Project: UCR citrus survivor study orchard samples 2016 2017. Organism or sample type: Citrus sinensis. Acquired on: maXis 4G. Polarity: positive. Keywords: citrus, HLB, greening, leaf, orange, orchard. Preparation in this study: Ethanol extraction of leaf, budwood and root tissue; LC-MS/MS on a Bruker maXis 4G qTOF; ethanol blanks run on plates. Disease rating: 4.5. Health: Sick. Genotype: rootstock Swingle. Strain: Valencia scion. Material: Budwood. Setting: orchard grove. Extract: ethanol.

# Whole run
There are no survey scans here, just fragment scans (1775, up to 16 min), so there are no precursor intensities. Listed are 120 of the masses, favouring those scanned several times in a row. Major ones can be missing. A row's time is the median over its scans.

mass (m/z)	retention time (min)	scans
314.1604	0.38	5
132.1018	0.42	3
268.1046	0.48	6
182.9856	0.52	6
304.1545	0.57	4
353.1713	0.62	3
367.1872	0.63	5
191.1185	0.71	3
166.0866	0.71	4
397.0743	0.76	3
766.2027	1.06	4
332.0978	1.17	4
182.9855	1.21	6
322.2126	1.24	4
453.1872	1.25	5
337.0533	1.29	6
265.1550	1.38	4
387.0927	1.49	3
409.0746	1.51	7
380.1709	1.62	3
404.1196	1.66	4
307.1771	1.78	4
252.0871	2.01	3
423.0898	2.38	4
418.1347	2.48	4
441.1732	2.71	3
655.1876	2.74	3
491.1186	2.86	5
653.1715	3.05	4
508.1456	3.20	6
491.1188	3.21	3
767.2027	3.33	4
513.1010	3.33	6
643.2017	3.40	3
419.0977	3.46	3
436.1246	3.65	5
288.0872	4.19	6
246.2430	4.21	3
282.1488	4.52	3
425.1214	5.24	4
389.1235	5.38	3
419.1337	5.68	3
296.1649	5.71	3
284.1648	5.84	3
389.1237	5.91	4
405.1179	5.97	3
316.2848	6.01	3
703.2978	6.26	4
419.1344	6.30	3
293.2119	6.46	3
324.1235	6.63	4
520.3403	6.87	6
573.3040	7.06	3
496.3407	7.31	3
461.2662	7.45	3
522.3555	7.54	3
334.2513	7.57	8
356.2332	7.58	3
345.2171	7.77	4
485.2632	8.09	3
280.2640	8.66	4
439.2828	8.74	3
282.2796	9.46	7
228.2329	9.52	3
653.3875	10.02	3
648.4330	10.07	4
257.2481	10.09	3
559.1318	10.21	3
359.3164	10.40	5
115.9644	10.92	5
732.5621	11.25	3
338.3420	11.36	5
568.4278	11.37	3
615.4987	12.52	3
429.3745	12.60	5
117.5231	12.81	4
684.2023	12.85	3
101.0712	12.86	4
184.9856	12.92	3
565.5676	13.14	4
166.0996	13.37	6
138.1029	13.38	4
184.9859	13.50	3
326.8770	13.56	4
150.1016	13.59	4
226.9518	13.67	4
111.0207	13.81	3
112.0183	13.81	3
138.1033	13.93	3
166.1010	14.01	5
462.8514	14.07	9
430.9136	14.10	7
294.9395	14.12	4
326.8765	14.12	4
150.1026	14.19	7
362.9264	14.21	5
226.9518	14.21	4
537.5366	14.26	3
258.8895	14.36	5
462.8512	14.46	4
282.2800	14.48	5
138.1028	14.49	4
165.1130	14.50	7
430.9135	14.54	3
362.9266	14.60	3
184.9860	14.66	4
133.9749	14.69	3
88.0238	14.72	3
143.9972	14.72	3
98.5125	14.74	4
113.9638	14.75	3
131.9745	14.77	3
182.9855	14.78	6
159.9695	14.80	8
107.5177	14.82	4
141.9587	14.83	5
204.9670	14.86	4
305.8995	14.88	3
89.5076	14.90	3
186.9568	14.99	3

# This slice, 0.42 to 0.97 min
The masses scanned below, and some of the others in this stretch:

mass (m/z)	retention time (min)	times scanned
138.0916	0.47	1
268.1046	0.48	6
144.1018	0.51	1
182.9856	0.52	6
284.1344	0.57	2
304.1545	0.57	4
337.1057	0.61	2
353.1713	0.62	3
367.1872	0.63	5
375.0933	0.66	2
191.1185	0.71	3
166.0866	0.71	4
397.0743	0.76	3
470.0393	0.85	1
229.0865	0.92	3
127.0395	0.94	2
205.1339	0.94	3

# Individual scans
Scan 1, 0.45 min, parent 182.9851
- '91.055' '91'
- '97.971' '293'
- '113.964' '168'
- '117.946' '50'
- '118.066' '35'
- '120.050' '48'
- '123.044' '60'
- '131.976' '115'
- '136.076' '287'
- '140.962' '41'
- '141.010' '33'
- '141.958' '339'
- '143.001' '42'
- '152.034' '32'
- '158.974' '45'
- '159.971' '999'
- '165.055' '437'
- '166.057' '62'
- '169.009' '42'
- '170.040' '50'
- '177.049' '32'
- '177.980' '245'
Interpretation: Likely inorganic or metal-containing ion. Estimated probability 0.80.

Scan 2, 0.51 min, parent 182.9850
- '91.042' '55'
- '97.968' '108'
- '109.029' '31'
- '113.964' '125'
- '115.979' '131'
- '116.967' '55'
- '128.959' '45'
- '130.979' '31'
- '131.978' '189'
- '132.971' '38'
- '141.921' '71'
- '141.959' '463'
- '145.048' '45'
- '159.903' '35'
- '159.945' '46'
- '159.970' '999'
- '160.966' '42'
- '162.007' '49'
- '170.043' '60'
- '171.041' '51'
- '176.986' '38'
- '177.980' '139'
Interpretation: Likely inorganic or metal-containing ion. Estimated probability 0.80.

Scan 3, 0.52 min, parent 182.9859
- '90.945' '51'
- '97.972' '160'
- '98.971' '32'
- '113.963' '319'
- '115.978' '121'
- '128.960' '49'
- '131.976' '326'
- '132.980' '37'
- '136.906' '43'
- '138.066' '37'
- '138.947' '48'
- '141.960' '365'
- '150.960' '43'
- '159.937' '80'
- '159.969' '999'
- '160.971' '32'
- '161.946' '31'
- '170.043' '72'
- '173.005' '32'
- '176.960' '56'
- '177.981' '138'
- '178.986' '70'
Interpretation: Likely inorganic or metal-containing ion. Estimated probability 0.80.

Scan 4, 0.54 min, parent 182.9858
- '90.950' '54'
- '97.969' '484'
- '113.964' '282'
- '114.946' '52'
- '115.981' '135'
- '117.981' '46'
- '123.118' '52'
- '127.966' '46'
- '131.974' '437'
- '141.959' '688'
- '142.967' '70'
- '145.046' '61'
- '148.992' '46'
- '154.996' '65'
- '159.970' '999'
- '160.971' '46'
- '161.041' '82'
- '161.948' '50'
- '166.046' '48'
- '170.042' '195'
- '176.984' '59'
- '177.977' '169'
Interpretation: Likely inorganic or metal-containing ion. Estimated probability 0.80.

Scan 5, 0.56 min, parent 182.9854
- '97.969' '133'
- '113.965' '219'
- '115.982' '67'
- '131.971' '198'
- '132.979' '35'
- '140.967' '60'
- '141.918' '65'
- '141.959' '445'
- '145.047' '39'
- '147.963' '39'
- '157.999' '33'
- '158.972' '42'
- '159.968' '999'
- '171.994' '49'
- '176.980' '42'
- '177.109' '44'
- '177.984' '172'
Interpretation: Likely inorganic or metal-containing ion. Estimated probability 0.80.

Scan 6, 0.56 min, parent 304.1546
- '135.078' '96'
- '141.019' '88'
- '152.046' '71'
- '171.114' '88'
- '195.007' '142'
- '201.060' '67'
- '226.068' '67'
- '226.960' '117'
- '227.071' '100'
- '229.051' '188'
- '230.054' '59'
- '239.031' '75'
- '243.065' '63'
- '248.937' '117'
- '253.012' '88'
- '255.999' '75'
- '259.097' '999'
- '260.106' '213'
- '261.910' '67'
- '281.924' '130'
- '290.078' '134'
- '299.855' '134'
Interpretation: Tentative composition C17H22NO4+. Estimated probability 0.79.
Peak assignments:
141.019 C6H5O4+
227.071 C14H11O3+
259.097 C15H15O4+

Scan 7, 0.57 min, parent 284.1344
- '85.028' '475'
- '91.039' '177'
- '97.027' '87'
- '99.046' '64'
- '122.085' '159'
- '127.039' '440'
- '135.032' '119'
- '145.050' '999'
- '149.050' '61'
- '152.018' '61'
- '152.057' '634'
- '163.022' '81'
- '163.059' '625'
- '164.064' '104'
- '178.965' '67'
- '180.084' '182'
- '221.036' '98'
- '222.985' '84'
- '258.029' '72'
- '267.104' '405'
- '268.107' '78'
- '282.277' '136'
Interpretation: Tentative composition C10H22NO8+. A better scan would help confirm this. Estimated probability 0.80.
Peak assignments:
85.028 C4H5O2+
91.039 C3H7O3+
127.039 C6H7O3+
145.050 C6H9O4+
152.018 C3H6NO6+
163.059 C6H11O5+

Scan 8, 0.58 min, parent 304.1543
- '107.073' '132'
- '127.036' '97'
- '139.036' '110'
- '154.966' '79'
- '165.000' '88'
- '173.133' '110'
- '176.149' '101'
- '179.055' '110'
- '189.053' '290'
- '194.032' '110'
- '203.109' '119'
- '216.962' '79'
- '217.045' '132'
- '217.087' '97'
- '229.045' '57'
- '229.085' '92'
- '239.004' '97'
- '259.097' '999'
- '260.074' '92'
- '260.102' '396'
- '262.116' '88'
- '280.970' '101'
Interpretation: Tentative composition C17H22NO4+. Estimated probability 0.73.
Peak assignments:
173.133 C13H17+
189.053 C11H9O3+
229.085 C14H13O3+
259.097 C15H15O4+

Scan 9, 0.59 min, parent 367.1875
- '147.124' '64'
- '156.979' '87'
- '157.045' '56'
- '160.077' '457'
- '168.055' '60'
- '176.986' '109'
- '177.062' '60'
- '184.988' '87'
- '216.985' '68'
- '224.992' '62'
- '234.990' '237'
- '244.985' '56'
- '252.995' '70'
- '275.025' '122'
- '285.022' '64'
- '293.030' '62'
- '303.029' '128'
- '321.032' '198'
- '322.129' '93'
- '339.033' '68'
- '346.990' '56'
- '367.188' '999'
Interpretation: Composition C18H27N2O6+; not identified further. A better scan would help confirm this.

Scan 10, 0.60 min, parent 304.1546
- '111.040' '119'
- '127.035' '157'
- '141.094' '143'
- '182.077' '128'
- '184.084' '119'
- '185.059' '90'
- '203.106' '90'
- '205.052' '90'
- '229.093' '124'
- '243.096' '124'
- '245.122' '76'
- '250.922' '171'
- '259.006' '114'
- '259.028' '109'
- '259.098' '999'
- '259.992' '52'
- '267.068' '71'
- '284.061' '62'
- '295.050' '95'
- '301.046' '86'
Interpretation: Tentative composition C17H22NO4+. A better scan would help confirm this. Much of the strong signal is not assigned to this ion.

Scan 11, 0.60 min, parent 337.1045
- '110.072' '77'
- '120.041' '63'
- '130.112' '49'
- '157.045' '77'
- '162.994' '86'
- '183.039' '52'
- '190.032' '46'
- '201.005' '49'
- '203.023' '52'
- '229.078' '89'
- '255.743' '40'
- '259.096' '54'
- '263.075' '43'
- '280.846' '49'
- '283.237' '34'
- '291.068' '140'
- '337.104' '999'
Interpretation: Composition C18H18NaO5+; not identified further. This ion alone may not settle the call.

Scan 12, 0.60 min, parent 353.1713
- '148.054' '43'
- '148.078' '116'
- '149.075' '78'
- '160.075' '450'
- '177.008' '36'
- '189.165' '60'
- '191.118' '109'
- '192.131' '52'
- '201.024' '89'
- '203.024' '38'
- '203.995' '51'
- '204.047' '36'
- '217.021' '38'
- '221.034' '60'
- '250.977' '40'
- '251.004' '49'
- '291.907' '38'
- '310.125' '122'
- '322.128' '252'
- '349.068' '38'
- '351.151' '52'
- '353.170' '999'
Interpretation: [M+H]+ of C17H24N2O6; a weak lead is CNCCc1c[nH]c2ccc(OC3OC(CO)C(O)C(O)C3O)cc12 or something close to it. A better scan would help confirm this. Estimated probability 0.58.
Peak assignments:
160.075 C10H10NO+
189.165 C14H21+
191.118 C11H15N2O+
310.125 C15H20NO6+
322.128 C16H20NO6+
353.170 C17H25N2O6+ (precursor)

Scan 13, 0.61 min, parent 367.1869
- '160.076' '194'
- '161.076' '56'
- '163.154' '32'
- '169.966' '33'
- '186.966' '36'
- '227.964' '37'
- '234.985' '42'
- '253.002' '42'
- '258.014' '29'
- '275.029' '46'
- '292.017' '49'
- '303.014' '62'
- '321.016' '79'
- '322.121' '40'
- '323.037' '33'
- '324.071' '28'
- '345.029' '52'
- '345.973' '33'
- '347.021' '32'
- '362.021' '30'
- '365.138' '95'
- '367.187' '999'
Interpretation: Composition C18H27N2O6+; not identified further. A better scan would help confirm this.

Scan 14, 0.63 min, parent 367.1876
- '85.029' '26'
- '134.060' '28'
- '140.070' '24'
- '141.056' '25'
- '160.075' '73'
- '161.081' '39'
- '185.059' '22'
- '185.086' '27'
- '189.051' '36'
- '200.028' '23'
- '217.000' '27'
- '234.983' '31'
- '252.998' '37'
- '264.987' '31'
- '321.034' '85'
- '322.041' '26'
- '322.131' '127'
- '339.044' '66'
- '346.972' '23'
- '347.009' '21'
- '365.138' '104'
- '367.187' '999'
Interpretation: Composition C18H27N2O6+; not identified further. A better scan would help confirm this.

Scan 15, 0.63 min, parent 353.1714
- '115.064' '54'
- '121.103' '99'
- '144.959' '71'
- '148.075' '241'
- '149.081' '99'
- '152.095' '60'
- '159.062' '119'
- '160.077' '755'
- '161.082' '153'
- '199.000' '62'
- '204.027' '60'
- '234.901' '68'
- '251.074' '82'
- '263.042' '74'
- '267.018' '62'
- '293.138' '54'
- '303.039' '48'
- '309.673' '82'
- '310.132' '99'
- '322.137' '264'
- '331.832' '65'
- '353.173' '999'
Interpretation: Composition C17H25N2O6+; not identified further. A better scan would help confirm this.

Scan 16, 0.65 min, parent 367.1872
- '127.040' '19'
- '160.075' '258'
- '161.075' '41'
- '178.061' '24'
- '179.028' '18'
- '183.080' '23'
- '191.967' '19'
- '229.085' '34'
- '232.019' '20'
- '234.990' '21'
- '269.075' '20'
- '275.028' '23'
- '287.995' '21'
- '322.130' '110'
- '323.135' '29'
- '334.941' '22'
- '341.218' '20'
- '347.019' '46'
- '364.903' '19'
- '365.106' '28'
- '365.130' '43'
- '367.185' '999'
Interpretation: Likely formula C18H26N2O6 ([M+H]+, ion C18H27N2O6+). A better scan would help confirm this. Estimated probability 0.93.
Peak assignments:
127.040 C6H7O3+
160.075 C10H10NO+
183.080 C13H11O+
269.075 C11H13N2O6+
322.130 C16H20NO6+
367.185 C18H27N2O6+ (precursor)
Ranked candidates for C18H26N2O6 [M+H]+:
CN(C)CCc1c[nH]c2ccc(OC3OC(CO)C(O)C(O)C3O)cc12: 0.48
CN(C)CCc1c[nH]c2cc(OC3OC(CO)C(O)C(O)C3O)ccc12: 0.17
other: 0.35

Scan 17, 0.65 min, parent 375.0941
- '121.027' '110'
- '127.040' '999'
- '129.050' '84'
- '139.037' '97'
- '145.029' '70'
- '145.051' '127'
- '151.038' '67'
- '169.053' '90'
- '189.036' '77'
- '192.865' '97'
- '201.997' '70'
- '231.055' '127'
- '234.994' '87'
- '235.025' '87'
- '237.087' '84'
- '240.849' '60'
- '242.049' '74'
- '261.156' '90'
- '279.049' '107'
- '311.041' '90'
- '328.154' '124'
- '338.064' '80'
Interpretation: Tentative composition C15H19O11+. A better scan would help confirm this. Estimated probability 0.73.
Peak assignments:
121.027 C7H5O2+
127.040 C6H7O3+
145.029 C9H5O2+
151.038 C8H7O3+
279.049 C13H11O7+
311.041 C13H11O9+

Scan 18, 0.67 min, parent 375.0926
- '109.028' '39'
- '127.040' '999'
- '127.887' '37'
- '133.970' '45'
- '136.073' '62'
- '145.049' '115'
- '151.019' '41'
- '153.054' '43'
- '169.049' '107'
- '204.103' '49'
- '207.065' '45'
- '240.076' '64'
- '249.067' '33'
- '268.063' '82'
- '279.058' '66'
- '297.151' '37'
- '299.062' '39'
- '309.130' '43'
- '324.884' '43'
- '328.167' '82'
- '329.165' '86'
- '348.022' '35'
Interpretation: Tentative composition C15H19O11+. A better scan would help confirm this. Estimated probability 0.80.
Peak assignments:
127.040 C6H7O3+
145.049 C6H9O4+
153.054 C8H9O3+
169.049 C8H9O4+
207.065 C11H11O4+

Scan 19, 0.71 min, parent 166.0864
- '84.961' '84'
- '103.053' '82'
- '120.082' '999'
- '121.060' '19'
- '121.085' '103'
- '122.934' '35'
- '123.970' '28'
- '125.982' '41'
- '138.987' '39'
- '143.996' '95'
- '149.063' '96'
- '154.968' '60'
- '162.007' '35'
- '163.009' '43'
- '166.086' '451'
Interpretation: C9H11NO2, seen as [M+H]+; assigned to Phenylalanine, NC(Cc1ccccc1)C(=O)O. A better scan would help confirm this. Estimated probability 0.92.
Peak assignments:
103.053 C8H7+
120.082 C8H10N+ phenylalanine immonium
166.086 C9H12NO2+ (precursor)
Ranked candidates for C9H11NO2 [M+H]+:
Phenylalanine, NC(Cc1ccccc1)C(=O)O: 0.92
other: 0.08

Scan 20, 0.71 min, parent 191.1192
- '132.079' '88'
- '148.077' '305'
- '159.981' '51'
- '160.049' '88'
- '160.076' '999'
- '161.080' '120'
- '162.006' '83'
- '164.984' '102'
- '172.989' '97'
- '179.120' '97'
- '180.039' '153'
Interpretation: Likely formula C11H14N2O ([M+H]+, ion C11H15N2O+). Estimated probability 0.84. Likely class: Indoles and derivatives. A better scan would help confirm this.
Peak assignments:
132.079 C9H10N+
148.077 C9H10NO+
160.076 C10H10NO+
Ranked candidates for C11H14N2O [M+H]+:
N-Methylserotonin, CNCCc1c[nH]c2ccc(O)cc12: 0.20
Norpsilocin, CNCCc1c[nH]c2cccc(O)c12: 0.06
alline, CN1CCC2(O)c3ccccc3NC12: 0.04
other: 0.70

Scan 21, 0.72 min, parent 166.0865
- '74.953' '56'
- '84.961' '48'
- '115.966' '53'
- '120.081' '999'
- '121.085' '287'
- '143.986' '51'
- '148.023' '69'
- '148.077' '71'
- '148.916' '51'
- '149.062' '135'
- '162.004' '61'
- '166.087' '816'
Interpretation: Likely Phenylalanine, NC(Cc1ccccc1)C(=O)O (C9H11NO2, [M+H]+). A better scan would help confirm this. Estimated probability 0.77.
Peak assignments:
120.081 C8H10N+ phenylalanine immonium
166.087 C9H12NO2+ (precursor)
Ranked candidates for C9H11NO2 [M+H]+:
Phenylalanine, NC(Cc1ccccc1)C(=O)O: 0.77
other: 0.23

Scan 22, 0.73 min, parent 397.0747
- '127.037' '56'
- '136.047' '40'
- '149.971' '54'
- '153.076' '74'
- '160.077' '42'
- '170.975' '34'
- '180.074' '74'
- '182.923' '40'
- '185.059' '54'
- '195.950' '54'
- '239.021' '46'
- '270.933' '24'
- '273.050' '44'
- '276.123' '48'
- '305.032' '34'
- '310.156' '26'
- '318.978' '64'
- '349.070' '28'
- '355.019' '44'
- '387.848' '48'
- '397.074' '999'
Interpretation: Tentative composition C15H18NaO11+. A better scan would help confirm this.

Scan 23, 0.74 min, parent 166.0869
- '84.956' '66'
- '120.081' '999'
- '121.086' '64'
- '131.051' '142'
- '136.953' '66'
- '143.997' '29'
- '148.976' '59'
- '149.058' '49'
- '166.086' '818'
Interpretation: Likely Phenylalanine, NC(Cc1ccccc1)C(=O)O (C9H11NO2, [M+H]+). A better scan would help confirm this. Estimated probability 0.74.
Peak assignments:
120.081 C8H10N+ phenylalanine immonium
166.086 C9H12NO2+ (precursor)
Ranked candidates for C9H11NO2 [M+H]+:
Phenylalanine, NC(Cc1ccccc1)C(=O)O: 0.74
other: 0.26

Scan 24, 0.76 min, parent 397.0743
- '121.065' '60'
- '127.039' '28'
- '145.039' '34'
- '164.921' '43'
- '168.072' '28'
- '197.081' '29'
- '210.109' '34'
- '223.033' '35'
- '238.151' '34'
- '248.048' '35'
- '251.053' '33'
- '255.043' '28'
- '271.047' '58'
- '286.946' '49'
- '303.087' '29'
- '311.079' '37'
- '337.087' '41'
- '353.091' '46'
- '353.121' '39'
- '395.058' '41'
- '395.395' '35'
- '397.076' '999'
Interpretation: Tentative composition C15H18NaO11+. A better scan would help confirm this.

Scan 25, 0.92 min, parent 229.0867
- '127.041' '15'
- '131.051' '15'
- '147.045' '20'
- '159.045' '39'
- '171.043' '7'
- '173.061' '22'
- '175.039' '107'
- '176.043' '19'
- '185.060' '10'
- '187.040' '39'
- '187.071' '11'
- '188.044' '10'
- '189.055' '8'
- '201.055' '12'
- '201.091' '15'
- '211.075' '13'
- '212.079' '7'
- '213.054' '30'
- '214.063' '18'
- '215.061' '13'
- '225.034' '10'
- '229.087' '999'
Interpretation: Composition C14H13O3+; not identified further. Estimated probability 1.00.
Peak assignments:
147.045 C9H7O2+
159.045 C10H7O2+
171.043 C11H7O2+
173.061 C11H9O2+
175.039 C10H7O3+
185.060 C12H9O2+
187.040 C11H7O3+
189.055 C11H9O3+
201.055 C12H9O3+
201.091 C13H13O2+
211.075 C14H11O2+
213.054 C13H9O3+
229.087 C14H13O3+ (precursor)

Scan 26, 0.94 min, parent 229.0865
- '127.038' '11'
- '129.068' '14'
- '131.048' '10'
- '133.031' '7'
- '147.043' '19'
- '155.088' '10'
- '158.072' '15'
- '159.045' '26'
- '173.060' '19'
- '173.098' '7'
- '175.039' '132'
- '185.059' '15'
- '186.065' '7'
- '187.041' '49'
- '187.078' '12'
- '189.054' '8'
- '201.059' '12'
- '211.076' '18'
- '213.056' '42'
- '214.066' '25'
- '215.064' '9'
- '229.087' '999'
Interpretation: Likely formula C14H12O3 ([M+H]+, ion C14H13O3+). Estimated probability 0.96.
Peak assignments:
127.038 C6H7O3+
131.048 C9H7O+
147.043 C9H7O2+
173.060 C11H9O2+
175.039 C10H7O3+
185.059 C12H9O2+
189.054 C11H9O3+
211.076 C14H11O2+
213.056 C13H9O3+
229.087 C14H13O3+ (precursor)
Ranked candidates for C14H12O3 [M+H]+:
Seselin, CC1(C)C=Cc2c(ccc3ccc(=O)oc23)O1: 0.19
Xanthyletin, CC1(C)C=Cc2cc3ccc(=O)oc3cc2O1: 0.11
other: 0.70

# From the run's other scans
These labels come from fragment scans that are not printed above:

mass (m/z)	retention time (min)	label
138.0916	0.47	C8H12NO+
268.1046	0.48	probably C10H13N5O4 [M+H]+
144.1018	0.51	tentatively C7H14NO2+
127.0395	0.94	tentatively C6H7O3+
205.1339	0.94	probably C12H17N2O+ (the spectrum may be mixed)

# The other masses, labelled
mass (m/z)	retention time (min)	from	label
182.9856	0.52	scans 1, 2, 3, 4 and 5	probably an inorganic or metal-containing ion
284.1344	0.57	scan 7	tentatively C10H22NO8+
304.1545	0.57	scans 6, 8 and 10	tentatively C17H22NO4+
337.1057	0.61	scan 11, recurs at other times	probably C18H18NaO5+ (perhaps background, or a peak's tail)
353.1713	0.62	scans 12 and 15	tentatively CNCCc1c[nH]c2ccc(OC3OC(CO)C(O)C(O)C3O)cc12 or an isomer, C17H24N2O6 [M+H]+
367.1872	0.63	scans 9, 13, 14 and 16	probably C18H26N2O6 [M+H]+
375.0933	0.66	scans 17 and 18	tentatively C15H19O11+
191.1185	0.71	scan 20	probably C11H14N2O [M+H]+
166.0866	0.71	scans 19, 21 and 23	likely Phenylalanine, C9H11NO2 [M+H]+
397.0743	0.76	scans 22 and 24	tentatively C15H18NaO11+
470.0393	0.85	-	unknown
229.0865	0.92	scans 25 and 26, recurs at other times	probably C14H12O3 [M+H]+ (perhaps background, or a peak's tail)